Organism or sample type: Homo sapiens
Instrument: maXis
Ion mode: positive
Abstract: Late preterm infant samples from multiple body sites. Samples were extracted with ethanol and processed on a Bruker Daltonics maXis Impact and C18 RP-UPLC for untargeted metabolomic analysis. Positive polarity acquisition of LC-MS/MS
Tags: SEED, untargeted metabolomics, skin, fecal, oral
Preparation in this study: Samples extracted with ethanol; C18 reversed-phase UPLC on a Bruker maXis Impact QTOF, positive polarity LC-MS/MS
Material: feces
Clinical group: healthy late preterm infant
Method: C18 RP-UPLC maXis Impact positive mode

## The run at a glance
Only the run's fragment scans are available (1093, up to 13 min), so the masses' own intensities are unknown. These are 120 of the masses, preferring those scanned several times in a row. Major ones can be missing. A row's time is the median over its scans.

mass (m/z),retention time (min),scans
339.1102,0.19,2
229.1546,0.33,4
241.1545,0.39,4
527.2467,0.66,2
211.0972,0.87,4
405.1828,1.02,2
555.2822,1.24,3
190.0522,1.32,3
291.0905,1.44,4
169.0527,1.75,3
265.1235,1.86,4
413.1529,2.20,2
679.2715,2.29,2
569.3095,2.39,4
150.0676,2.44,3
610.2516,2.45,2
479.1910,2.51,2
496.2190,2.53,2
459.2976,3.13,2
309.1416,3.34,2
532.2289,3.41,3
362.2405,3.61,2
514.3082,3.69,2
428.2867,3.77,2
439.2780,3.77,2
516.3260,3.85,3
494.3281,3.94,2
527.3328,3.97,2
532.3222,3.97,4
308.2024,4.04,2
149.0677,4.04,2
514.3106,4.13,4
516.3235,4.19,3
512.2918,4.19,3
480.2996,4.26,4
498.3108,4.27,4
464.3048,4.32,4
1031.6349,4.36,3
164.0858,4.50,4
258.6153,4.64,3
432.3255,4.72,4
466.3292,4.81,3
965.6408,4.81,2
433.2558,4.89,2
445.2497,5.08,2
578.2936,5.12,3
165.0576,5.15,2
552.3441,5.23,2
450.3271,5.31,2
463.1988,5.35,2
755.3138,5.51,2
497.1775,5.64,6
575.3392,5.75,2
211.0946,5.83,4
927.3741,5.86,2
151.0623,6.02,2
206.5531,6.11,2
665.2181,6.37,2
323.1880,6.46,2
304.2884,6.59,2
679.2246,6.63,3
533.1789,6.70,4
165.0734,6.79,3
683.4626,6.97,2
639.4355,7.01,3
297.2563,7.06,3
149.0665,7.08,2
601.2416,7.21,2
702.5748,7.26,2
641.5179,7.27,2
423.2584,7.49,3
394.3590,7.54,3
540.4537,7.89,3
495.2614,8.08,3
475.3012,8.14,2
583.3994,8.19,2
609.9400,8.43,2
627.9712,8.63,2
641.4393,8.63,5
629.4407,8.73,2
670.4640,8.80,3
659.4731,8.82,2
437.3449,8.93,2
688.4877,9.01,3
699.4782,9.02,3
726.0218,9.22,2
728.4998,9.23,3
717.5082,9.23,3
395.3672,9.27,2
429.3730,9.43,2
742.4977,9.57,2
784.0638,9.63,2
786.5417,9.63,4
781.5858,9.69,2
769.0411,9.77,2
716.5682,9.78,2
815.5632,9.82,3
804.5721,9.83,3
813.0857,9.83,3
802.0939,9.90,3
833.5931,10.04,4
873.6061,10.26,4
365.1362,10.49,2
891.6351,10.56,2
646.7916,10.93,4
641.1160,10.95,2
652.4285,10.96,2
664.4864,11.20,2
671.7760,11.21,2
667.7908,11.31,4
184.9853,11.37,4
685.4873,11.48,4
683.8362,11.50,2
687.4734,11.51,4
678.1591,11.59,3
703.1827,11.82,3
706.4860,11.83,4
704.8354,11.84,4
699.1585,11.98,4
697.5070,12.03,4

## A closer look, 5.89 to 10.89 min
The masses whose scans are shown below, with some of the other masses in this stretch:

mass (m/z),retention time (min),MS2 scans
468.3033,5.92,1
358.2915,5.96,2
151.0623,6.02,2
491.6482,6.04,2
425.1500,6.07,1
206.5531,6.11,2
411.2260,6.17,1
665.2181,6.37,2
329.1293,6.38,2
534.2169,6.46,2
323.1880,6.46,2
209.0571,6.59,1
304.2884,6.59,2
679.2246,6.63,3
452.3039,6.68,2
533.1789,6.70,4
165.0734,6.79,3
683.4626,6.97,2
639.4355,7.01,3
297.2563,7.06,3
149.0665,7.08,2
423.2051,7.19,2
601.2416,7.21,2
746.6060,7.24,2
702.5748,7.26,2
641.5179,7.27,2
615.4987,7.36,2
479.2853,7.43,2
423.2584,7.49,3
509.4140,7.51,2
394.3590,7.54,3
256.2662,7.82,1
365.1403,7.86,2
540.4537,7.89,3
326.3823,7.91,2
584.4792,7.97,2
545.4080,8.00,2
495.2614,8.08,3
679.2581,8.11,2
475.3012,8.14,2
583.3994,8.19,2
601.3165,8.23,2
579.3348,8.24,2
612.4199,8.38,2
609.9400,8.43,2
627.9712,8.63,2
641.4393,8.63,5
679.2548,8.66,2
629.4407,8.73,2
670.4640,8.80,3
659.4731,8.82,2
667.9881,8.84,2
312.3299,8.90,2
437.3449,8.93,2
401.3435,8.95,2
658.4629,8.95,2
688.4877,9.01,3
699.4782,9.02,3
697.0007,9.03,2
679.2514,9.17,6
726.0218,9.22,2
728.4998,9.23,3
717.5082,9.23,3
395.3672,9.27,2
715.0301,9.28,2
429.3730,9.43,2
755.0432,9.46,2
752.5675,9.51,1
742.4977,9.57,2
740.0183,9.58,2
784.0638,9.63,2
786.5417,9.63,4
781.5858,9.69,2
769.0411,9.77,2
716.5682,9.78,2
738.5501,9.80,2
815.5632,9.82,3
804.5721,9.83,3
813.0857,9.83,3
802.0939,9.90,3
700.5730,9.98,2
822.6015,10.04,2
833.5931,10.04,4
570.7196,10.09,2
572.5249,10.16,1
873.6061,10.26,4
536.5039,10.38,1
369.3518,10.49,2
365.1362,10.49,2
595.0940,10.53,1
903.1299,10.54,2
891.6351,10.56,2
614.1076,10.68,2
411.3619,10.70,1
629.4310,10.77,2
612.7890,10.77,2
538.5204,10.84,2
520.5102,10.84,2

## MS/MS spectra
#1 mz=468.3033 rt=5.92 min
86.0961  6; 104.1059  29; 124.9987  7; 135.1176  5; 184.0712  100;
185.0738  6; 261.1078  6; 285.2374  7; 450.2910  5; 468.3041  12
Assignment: Composition C22H47NO7P+; not identified further. Likely class: Glycerophospholipids. This scan alone may not settle the call.
Annotated peaks: 86.0961 = C5H12N+; 104.1059 = C5H14NO+; 124.9987 = C2H6O4P+; 135.1176 = C10H15+; 184.0712 = C5H15NO4P+; 261.1078 = C8H22O7P+; 468.3041 = C22H47NO7P+ precursor

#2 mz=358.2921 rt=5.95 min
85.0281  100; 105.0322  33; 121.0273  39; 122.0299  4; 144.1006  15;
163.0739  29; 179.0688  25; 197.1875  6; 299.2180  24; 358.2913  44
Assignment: Composition C20H40NO4+; not identified further.
Annotated peaks: 85.0281 = C4H5O2+; 105.0322 = C7H5O+; 121.0273 = C7H5O2+; 144.1006 = C7H14NO2+; 163.0739 = C10H11O2+; 358.2913 = C20H40NO4+ precursor

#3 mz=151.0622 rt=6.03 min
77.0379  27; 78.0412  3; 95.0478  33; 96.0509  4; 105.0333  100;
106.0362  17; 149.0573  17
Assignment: Likely formula C6H6N4O ([M+H]+, ion C6H7N4O+).

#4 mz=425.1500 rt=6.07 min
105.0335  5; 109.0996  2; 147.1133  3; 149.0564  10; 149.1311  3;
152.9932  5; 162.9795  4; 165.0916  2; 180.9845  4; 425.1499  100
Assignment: Candidate ion formulas, none certain: C18H25N4O6S+ 0.10.

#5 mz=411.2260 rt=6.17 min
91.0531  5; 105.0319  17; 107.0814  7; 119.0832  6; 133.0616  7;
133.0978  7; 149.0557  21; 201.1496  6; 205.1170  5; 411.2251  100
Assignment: Candidate ion formulas, none certain: C24H31N2O4+ 0.13.

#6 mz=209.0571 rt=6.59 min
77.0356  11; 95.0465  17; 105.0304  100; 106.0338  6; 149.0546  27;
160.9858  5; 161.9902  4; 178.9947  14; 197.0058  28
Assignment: The ion at 105.0304 would be the monomer if this is a proton-bound dimer. Candidate ion formulas, none certain: C9H9N2O4+ 0.41.

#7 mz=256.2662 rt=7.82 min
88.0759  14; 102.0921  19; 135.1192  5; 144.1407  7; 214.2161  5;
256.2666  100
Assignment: Likely formula C16H33NO ([M+H]+, ion C16H34NO+).
Annotated peaks: 88.0759 = C4H10NO+; 102.0921 = C5H12NO+; 214.2161 = C13H28NO+ (C3H6 lost); 256.2666 = C16H34NO+ precursor
Chance of each structure for C16H33NO [M+H]+: 0.28 Palmitamide, CCCCCCCCCCCCCCCC(N)=O; 0.06 4-Dodecylmorpholine, CCCCCCCCCCCCN1CCOCC1; 0.66 none of these

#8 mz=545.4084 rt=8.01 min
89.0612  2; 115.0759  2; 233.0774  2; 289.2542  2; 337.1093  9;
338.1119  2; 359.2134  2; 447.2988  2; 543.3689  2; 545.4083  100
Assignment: Tentative composition C28H58NaO8+. This ion alone may not settle the call.

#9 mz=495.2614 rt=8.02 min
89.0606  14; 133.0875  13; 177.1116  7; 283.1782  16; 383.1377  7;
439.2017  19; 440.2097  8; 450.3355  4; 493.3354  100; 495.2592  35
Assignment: Tentative composition C30H40O4P+. This scan alone may not settle the call. Much of the strong signal is not assigned to this ion.

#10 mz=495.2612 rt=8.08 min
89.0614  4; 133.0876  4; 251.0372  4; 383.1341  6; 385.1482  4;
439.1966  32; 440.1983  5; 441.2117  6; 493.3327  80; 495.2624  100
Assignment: Tentative composition C30H40O4P+. This scan alone may not settle the call.

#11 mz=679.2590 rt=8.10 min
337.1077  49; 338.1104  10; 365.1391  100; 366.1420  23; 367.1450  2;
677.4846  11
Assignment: Candidate ion formulas, none certain: C33H43O15+ 0.38.

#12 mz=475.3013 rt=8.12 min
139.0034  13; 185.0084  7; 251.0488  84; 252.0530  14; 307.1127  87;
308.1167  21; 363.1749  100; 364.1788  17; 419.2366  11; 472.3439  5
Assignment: Likely formula C28H43O4P ([M+H]+, ion C28H44O4P+). Likely class: Organic phosphoric acids and derivatives.
Annotated peaks: 307.1127 = C16H20O4P+; 363.1749 = C20H28O4P+; 419.2366 = C24H36O4P+ (C4H8 lost)

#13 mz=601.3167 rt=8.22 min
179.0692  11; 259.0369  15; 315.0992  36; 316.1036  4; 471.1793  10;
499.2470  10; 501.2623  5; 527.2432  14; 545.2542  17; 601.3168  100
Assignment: Likely formula C28H51O10P ([M+Na]+, ion C28H51NaO10P+). This scan alone may not settle the call.
Annotated peaks: 471.1793 = C20H33NaO9P+; 527.2432 = C24H41NaO9P+ (C4H10O lost); 545.2542 = C24H43NaO10P+ (C4H8 lost); 601.3168 = C28H51NaO10P+ precursor

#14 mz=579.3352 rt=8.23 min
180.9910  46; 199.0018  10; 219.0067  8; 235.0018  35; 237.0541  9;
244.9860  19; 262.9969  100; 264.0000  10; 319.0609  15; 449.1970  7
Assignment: Appears at about the same time as scan 13, and together they fit one molecule, C28H51O10P, as [M+Na]+ there and [M+H]+ here. So this ion is probably C28H52O10P+.

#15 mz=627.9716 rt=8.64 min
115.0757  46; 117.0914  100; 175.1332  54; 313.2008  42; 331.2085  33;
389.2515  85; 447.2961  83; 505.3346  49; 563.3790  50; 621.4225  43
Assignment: Unknown.

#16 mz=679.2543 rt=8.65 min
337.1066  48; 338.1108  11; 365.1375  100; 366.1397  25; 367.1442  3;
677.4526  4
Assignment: Candidate ion formulas, none certain: C40H39O10+ 0.14.

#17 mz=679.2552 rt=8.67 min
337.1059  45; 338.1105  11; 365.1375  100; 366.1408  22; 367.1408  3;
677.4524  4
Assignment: Candidate ion formulas, none certain: C40H39O10+ 0.18.

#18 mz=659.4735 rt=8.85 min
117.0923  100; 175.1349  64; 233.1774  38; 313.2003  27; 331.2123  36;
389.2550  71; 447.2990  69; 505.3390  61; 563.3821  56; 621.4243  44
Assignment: Candidate ion formulas, none certain: C36H67O10+ 0.18.

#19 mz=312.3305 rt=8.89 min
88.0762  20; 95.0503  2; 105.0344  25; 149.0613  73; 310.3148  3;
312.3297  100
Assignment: Composition C20H42NO+; not identified further. This scan alone may not settle the call.

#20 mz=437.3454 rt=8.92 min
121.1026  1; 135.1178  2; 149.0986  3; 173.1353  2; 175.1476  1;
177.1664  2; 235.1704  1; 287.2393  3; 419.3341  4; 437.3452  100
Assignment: Composition C30H45O2+; not identified further. This scan alone may not settle the call.
Annotated peaks: 121.1026 = C9H13+; 135.1178 = C10H15+; 175.1476 = C13H19+; 235.1704 = C15H23O2+; 287.2393 = C20H31O+; 419.3341 = C30H43O+ (H2O lost); 437.3452 = C30H45O2+ precursor
Chance of each structure for C30H44O2 [M+H]+: 0.05 CC1CCC2(C)CCC3(C)C(=CC(=O)C4C5(C)C=CC(=O)C(C)(C)C5CCC43C)C2C1C (in silico); 0.05 CC1(C)CCC2(C)CCC3(C)C(C(=O)C=C4C5(C)C=CC(=O)C(C)(C)C5CCC43C)C2C1; 0.03 CC1(C)CCC2(C)CCC3(C)C(=CC(=O)C4C5(C)C=CC(=O)C(C)(C)C5CCC43C)C2C1 (in silico); 0.87 none of these

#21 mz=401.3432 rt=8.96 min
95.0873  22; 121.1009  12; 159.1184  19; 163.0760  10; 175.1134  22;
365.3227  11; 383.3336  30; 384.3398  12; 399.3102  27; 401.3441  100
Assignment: Likely formula C27H44O2 ([M+H]+, ion C27H45O2+). Likely class: Steroids and steroid derivatives. This scan alone may not settle the call.
Annotated peaks: 95.0873 = C7H11+; 121.1009 = C9H13+; 159.1184 = C12H15+; 163.0760 = C10H11O2+; 175.1134 = C12H15O+; 365.3227 = C27H41+ (2 H2O lost); 383.3336 = C27H43O+ (H2O lost); 401.3441 = C27H45O2+ precursor

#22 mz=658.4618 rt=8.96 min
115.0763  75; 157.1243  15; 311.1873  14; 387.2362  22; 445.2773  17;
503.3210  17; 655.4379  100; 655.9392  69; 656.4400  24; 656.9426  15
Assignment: Small ions: 157.1243 C9H17O2+.

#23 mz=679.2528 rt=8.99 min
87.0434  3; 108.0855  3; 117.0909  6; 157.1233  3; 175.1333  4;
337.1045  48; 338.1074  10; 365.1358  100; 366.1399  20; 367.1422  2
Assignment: Candidate ion formulas, none certain: C40H39O10+ 0.16.

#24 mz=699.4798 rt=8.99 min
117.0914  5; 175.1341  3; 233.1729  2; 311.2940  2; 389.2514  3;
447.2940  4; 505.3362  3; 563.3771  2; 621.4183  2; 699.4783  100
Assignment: Tentative composition C38H69NO8P+. The selected precursor is its M+1 isotope peak.

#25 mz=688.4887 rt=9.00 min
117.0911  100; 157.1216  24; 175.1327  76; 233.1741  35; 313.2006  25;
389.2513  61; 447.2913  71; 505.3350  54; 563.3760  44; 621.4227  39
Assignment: Candidate ion formulas, none certain: C37H71NO8P+ 0.24.

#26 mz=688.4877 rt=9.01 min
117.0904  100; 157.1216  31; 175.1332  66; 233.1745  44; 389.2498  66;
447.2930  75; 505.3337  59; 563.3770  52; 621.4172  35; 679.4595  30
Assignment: Candidate ion formulas, none certain: C35H72NNaO8P+ 0.32.

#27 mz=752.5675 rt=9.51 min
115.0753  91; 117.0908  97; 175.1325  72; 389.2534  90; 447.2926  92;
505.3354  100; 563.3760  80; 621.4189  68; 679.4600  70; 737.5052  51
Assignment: Candidate ion formulas, none certain: C43H78NO9+ 0.21.

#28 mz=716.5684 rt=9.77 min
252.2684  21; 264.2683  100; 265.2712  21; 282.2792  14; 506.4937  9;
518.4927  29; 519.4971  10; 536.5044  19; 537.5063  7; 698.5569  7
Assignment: Likely formula C40H77NO9 ([M+H]+, ion C40H78NO9+). Likely class: Sphingolipids.
Annotated peaks: 252.2684 = C17H34N+; 264.2683 = C18H34N+; 282.2792 = C18H36NO+; 506.4937 = C33H64NO2+; 518.4927 = C34H64NO2+; 536.5044 = C34H66NO3+; 698.5569 = C40H76NO8+ (H2O lost)

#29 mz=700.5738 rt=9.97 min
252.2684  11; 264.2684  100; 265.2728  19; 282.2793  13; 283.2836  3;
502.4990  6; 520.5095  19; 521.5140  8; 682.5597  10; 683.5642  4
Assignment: Level 3: HexCer 18:1;O2/16:0 | C40H77NO8 | [M+H]+.
Annotated peaks: 252.2684 = C17H34N+; 264.2684 = C18H34N+; 282.2793 = C18H36NO+; 502.4990 = C34H64NO+; 520.5095 = C34H66NO2+; 682.5597 = C40H76NO7+ (H2O lost)

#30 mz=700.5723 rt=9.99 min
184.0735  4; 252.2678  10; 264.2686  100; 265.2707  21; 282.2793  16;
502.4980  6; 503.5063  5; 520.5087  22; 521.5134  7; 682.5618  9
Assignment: Level 3: HexCer 18:1;O2/16:0 | C40H77NO8 | [M+H]+. Double-bond positions are not determined.
Annotated peaks: 252.2678 = C17H34N+; 264.2686 = C18H34N+; 282.2793 = C18H36NO+; 502.4980 = C34H64NO+; 520.5087 = C34H66NO2+; 682.5618 = C40H76NO7+ (H2O lost)

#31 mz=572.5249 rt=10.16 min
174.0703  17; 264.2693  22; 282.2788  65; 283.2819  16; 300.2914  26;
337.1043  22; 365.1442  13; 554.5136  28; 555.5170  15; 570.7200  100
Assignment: Tentative composition C34H70NO5+.

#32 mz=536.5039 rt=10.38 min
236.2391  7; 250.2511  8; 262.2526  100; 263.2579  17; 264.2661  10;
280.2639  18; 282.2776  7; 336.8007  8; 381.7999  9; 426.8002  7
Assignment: Likely formula C34H65NO3 ([M+H]+, ion C34H66NO3+). Likely class: Sphingolipids.
Annotated peaks: 236.2391 = C16H30N+; 250.2511 = C17H32N+; 262.2526 = C18H32N+; 264.2661 = C18H34N+; 280.2639 = C18H34NO+; 282.2776 = C18H36NO+

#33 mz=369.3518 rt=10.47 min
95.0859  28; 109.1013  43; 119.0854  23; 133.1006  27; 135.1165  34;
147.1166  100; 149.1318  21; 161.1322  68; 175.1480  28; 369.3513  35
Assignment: Composition C27H45+; not identified further. Likely class: Steroids and steroid derivatives.
Annotated peaks: 95.0859 = C7H11+; 109.1013 = C8H13+; 119.0854 = C9H11+; 133.1006 = C10H13+; 135.1165 = C10H15+; 147.1166 = C11H15+; 149.1318 = C11H17+; 161.1322 = C12H17+; 175.1480 = C13H19+; 369.3513 = C27H45+ precursor

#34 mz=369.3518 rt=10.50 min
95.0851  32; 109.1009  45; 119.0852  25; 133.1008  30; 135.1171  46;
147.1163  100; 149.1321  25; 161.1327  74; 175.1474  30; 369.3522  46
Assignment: Composition C27H45+; not identified further. Likely class: Steroids and steroid derivatives.
Annotated peaks: 95.0851 = C7H11+; 109.1009 = C8H13+; 119.0852 = C9H11+; 133.1008 = C10H13+; 135.1171 = C10H15+; 147.1163 = C11H15+; 149.1321 = C11H17+; 161.1327 = C12H17+; 175.1474 = C13H19+; 369.3522 = C27H45+ precursor

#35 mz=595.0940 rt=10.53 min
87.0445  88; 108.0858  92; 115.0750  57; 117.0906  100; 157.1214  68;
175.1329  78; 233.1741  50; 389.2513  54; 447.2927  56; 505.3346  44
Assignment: Small ions: 87.0445 C4H7O2+.

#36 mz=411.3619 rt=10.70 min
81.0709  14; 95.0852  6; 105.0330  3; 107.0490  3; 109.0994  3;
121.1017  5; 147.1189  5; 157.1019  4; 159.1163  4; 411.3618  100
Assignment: Composition C29H47O+; not identified further. Likely class: Steroids and steroid derivatives.
Annotated peaks: 81.0709 = C6H9+; 95.0852 = C7H11+; 105.0330 = C7H5O+; 107.0490 = C7H7O+; 109.0994 = C8H13+; 121.1017 = C9H13+; 157.1019 = C12H13+; 159.1163 = C12H15+; 411.3618 = C29H47O+ precursor
Chance of each structure for C29H46O [M+H]+: 0.13 Stigmasta-3,5-dien-7-one, CCC(CCC(C)C1CCC2C3C(=O)C=C4C=CCCC4(C)C3CCC12C)C(C)C; 0.04 CCC(CCC(C)C1CCC2C3CC(=O)C4=CC=CCC4(C)C3CCC12C)C(C)C; 0.03 Stigmasta-4,6-dien-3-one, CCC(CCC(C)C1CCC2C3C=CC4=CC(=O)CCC4(C)C3CCC12C)C(C)C; 0.80 none of these

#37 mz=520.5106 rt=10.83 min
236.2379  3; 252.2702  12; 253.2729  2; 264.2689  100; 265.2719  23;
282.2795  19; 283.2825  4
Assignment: Level 3: Cer 18:1;O2/16:0 | C34H67NO3 | [M+H-H2O]+.
Annotated peaks: 252.2702 = C17H34N+; 264.2689 = C18H34N+; 282.2795 = C18H36NO+

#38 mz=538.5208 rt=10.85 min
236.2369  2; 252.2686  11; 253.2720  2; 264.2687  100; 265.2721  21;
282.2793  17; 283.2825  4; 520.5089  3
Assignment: Elutes with scan 37, and the two masses fit one molecule, C34H67NO3, as [M+H-H2O]+ there and [M+H]+ here. Cer 18:1;O2/16:0, C34H67NO3, [M+H]+; ceramide by its class-specific fragments.
Annotated peaks: 252.2686 = C17H34N+; 264.2687 = C18H34N+; 282.2793 = C18H36NO+

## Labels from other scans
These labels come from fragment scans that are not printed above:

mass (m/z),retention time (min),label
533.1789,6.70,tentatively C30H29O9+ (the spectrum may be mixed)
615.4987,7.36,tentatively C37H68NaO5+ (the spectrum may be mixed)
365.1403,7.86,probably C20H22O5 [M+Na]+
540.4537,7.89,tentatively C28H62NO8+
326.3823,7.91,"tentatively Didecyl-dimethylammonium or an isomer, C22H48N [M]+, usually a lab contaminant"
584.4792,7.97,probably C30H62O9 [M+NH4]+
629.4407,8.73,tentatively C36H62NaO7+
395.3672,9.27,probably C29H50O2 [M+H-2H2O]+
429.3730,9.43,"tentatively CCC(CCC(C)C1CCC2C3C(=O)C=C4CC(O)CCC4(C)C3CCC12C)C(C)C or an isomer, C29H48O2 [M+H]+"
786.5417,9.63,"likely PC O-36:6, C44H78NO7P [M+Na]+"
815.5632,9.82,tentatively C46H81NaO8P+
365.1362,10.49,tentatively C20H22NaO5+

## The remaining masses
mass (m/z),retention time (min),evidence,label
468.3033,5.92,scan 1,probably C22H47NO7P+
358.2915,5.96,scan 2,C20H40NO4+
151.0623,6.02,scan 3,probably C6H6N4O [M+H]+
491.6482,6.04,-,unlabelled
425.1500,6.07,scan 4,unlabelled
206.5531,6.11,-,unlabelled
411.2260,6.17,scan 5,unlabelled
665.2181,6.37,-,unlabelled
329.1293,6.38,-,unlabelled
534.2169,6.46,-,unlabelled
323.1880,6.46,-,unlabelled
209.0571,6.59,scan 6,unlabelled
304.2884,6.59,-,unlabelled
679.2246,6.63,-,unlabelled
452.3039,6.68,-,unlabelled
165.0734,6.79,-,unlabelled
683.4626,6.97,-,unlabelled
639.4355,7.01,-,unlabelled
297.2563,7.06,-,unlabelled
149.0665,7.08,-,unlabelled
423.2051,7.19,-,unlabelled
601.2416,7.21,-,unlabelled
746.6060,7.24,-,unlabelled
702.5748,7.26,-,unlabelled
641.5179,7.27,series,"likely an ethoxylated polymer, in a series 44.026 Da apart in neutral mass"
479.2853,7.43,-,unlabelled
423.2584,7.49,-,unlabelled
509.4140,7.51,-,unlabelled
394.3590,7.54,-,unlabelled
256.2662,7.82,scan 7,probably C16H33NO [M+H]+
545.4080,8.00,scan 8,tentatively C28H58NaO8+
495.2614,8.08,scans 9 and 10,tentatively C30H40O4P+ (the spectrum may be mixed)
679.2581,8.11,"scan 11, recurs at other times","unlabelled (perhaps background, or a peak's tail)"
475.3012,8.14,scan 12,probably C28H43O4P [M+H]+
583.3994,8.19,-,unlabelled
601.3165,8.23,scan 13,probably C28H51O10P [M+Na]+
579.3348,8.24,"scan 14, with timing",probably [M+H]+ of the molecule that gives 601.3165 (C28H51O10P)
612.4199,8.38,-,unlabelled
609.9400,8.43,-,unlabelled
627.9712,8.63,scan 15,unlabelled
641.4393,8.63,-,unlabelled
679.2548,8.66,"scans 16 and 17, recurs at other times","unlabelled (perhaps background, or a peak's tail)"
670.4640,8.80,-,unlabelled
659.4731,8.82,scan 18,unlabelled
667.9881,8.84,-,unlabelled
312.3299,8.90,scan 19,probably C20H42NO+
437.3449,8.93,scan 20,probably C30H45O2+
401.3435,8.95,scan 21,probably C27H44O2 [M+H]+
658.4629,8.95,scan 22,unlabelled
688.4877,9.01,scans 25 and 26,unlabelled
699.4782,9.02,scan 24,perhaps an isotope peak of C38H69NO8P+
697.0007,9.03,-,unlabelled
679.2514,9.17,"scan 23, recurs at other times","unlabelled (perhaps background, or a peak's tail)"
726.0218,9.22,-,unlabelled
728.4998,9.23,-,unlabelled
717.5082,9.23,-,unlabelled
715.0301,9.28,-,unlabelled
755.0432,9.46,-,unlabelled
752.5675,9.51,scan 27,unlabelled
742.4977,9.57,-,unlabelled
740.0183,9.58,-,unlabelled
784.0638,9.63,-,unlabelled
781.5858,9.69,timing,probably [M+NH4]+ of the molecule that gives 786.5417 (likely PC O-36:6)
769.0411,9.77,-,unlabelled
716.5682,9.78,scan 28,probably C40H77NO9 [M+H]+
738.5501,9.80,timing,probably [M+Na]+ of the molecule that gives 716.5682 (C40H77NO9)
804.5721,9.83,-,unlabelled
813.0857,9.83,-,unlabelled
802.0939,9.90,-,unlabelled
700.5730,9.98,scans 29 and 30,"HexCer 18:1;O2/16:0, C40H77NO8 [M+H]+"
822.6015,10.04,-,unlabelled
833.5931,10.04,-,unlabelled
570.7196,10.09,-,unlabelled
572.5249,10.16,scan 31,tentatively C34H70NO5+
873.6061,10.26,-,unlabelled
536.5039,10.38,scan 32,probably C34H65NO3 [M+H]+
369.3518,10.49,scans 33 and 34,C27H45+
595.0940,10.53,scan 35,unlabelled
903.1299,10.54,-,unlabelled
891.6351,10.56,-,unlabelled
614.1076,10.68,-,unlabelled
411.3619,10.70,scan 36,C29H47O+
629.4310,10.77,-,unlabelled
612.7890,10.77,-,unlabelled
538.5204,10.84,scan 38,"Cer 18:1;O2/16:0, C34H67NO3 [M+H]+"
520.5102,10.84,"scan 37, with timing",probably [M+H-H2O]+ of the molecule that gives 538.5204 (Cer 18:1;O2/16:0)

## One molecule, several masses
- At 8.23 min, 2 masses probably come from one molecule, C28H51O10P: 601.3165 [M+Na]+ and 579.3348 [M+H]+.
- At 9.63 min, 2 masses probably come from one molecule, likely PC O-36:6 (C44H78NO7P): 786.5417 [M+Na]+ and 781.5858 [M+NH4]+.
- At 9.78 min, 2 masses probably come from one molecule, C40H77NO9: 716.5682 [M+H]+ and 738.5501 [M+Na]+.
- At 10.84 min, 2 masses probably come from one molecule, Cer 18:1;O2/16:0 (C34H67NO3): 538.5204 [M+H]+ and 520.5102 [M+H-H2O]+.